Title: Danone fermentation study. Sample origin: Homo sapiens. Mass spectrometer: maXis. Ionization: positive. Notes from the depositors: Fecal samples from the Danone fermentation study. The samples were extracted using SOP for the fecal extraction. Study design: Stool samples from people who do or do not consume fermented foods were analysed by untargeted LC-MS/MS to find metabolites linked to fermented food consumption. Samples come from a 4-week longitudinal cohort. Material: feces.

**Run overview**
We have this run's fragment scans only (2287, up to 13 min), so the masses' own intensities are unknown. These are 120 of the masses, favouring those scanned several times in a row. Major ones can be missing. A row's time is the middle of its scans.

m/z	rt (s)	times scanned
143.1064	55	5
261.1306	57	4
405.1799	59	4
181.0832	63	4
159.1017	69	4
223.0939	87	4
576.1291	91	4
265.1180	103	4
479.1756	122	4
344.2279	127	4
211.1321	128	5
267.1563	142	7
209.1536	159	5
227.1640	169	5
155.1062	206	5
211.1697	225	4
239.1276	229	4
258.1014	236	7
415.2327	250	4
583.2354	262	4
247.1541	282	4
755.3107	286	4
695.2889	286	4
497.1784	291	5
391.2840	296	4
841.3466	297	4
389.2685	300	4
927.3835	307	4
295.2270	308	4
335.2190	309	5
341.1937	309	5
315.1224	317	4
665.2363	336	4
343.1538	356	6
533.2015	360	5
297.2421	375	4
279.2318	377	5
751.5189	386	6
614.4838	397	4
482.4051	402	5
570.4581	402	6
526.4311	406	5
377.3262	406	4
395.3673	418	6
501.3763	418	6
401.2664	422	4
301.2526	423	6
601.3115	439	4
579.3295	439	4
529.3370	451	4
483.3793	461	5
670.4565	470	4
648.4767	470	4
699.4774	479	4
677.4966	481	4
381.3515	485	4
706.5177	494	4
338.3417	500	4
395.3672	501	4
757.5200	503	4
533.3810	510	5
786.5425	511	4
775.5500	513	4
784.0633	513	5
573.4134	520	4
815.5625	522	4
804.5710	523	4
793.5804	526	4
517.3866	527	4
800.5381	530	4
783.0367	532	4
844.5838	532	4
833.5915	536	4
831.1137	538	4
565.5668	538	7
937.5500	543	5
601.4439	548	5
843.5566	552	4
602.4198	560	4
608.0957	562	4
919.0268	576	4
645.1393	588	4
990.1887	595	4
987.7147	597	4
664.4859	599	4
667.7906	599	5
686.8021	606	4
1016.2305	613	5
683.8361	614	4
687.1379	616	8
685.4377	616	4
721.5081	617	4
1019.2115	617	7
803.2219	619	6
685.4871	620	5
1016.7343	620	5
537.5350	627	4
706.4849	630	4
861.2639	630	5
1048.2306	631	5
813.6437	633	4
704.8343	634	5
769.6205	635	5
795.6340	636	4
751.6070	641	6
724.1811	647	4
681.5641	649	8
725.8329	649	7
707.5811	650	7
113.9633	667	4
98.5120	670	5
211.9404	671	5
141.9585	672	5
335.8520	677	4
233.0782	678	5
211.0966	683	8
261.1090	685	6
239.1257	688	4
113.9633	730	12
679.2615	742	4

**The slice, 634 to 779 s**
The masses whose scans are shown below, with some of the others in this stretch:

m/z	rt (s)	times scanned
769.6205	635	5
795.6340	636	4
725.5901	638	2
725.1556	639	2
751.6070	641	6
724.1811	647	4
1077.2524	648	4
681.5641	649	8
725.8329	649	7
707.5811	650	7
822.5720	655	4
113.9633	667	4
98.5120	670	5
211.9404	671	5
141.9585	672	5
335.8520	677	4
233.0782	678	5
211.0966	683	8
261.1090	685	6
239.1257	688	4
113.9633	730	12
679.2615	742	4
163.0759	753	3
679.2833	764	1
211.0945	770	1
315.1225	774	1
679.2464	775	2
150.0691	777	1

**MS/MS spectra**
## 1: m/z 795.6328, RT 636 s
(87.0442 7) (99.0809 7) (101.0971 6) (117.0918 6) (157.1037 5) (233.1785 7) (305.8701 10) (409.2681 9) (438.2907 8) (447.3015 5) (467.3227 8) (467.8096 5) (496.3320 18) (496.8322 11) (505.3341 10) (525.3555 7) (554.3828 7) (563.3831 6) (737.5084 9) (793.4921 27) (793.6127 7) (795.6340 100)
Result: Small ions: 117.0918 C6H13O2+, 99.0809 C6H11O+, 87.0442 C4H7O2+.

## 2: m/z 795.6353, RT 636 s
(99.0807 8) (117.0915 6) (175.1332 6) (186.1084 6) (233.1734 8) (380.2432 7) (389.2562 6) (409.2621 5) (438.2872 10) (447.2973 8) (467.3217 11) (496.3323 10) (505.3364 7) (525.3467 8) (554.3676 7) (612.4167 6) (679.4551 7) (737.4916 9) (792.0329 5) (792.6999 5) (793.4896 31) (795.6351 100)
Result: Small ions: 117.0915 C6H13O2+, 99.0807 C6H11O+.

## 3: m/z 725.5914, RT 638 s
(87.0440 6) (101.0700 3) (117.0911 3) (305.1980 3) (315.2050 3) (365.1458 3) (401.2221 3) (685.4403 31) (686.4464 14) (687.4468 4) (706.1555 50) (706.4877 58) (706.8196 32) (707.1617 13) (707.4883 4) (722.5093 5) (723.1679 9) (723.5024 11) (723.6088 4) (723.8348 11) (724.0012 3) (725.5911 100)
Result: Small ions: 117.0911 C6H13O2+, 101.0700 C4H9N2O+, 87.0440 C4H7O2+.

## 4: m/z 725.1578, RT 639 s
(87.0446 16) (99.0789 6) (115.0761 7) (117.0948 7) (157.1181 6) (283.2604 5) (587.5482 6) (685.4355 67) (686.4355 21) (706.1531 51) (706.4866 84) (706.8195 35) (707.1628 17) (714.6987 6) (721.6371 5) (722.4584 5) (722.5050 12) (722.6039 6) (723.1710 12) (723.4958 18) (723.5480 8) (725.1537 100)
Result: Small ions: 115.0761 C6H11O2+, 87.0446 C4H7O2+.

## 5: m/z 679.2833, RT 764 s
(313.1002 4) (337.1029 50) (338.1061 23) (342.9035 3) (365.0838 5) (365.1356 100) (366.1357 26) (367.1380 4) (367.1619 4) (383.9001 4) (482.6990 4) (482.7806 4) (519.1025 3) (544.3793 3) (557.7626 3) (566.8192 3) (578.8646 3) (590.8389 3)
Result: Formula candidates: C34H44N2NaO11+, score 0.14.

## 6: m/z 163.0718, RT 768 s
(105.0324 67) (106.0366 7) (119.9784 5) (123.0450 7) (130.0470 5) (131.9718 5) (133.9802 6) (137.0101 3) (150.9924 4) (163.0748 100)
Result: Unknown.

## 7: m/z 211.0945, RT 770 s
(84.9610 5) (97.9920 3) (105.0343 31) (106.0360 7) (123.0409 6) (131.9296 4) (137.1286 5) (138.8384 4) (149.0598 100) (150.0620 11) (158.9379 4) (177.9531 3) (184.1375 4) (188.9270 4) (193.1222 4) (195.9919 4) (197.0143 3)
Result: Best ion formula, uncertain: C9H16NaO4+. The call may need more than this one scan.

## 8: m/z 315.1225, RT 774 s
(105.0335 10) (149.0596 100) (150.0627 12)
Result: [M+H]+ of C18H18O5; probably Diethylene glycol dibenzoate, O=C(OCCOCCOC(=O)c1ccccc1)c1ccccc1 or a near isomer. Estimated probability 0.89.
Candidates for C18H18O5 [M+H]+, with the chance of each: Diethylene glycol dibenzoate, O=C(OCCOCCOC(=O)c1ccccc1)c1ccccc1 (42%); none of these (58%)
Peak formulas, by exact mass: 105.0335 = C7H5O+; 149.0596 = C9H9O2+

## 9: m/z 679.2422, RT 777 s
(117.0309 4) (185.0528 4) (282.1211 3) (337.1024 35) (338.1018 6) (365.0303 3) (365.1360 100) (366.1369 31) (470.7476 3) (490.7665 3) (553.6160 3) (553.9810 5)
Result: Likely formula C35H34N8O5S ([M+H]+, ion C35H35N8O5S+). This scan alone may not settle the call. Estimated probability 0.74.
Candidates for C35H34N8O5S [M+H]+, with the chance of each: [C-]#[N+]C(=Cc1cc2c(s1)-c1ccc(N(C)CCOC(=O)NCc3ccc(COc4nc(N)nc5nc[nH]c45)cc3)cc1C2(C)C)C(=O)OC (22%); COC(=O)C(C#N)=Cc1cc2c(s1)-c1ccc(N(C)CCOC(=O)NCc3ccc(COc4nc(N)nc5nc[nH]c45)cc3)cc1C2(C)C (11%); none of these (67%)

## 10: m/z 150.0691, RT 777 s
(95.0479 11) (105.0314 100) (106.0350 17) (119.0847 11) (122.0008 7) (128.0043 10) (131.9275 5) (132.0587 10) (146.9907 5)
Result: Neutral losses: H2O to 132.0587.

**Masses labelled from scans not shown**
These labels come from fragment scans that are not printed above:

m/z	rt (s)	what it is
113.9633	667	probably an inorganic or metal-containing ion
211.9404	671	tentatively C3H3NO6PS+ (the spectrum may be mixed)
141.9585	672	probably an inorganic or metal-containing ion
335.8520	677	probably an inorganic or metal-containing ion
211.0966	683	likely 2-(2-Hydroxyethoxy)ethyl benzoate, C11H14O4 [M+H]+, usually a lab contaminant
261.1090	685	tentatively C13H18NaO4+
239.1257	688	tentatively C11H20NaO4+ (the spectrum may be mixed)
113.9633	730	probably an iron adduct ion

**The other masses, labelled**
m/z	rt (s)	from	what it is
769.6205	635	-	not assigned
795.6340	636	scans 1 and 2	not assigned
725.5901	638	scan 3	not assigned
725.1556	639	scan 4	not assigned
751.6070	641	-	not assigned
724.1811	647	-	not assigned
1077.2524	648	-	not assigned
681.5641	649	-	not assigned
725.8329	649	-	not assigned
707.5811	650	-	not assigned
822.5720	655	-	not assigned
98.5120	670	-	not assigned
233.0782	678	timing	probably [M+Na]+ of the molecule that gives 211.0966 (likely 2-(2-Hydroxyethoxy)ethyl benzoate), usually a lab contaminant
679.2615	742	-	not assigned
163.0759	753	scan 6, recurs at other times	not assigned (perhaps background, or a peak's tail)
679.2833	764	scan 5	not assigned
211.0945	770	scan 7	tentatively C9H16NaO4+
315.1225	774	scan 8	likely Diethylene glycol dibenzoate or an isomer, C18H18O5 [M+H]+, usually a lab contaminant
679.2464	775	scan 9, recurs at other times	probably C35H34N8O5S [M+H]+ (perhaps background, or a peak's tail)
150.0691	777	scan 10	not assigned

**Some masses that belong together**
- At 683 s, 2 masses probably come from one molecule, likely 2-(2-Hydroxyethoxy)ethyl benzoate (C11H14O4), usually a lab contaminant: 211.0966 [M+H]+ and 233.0782 [M+Na]+.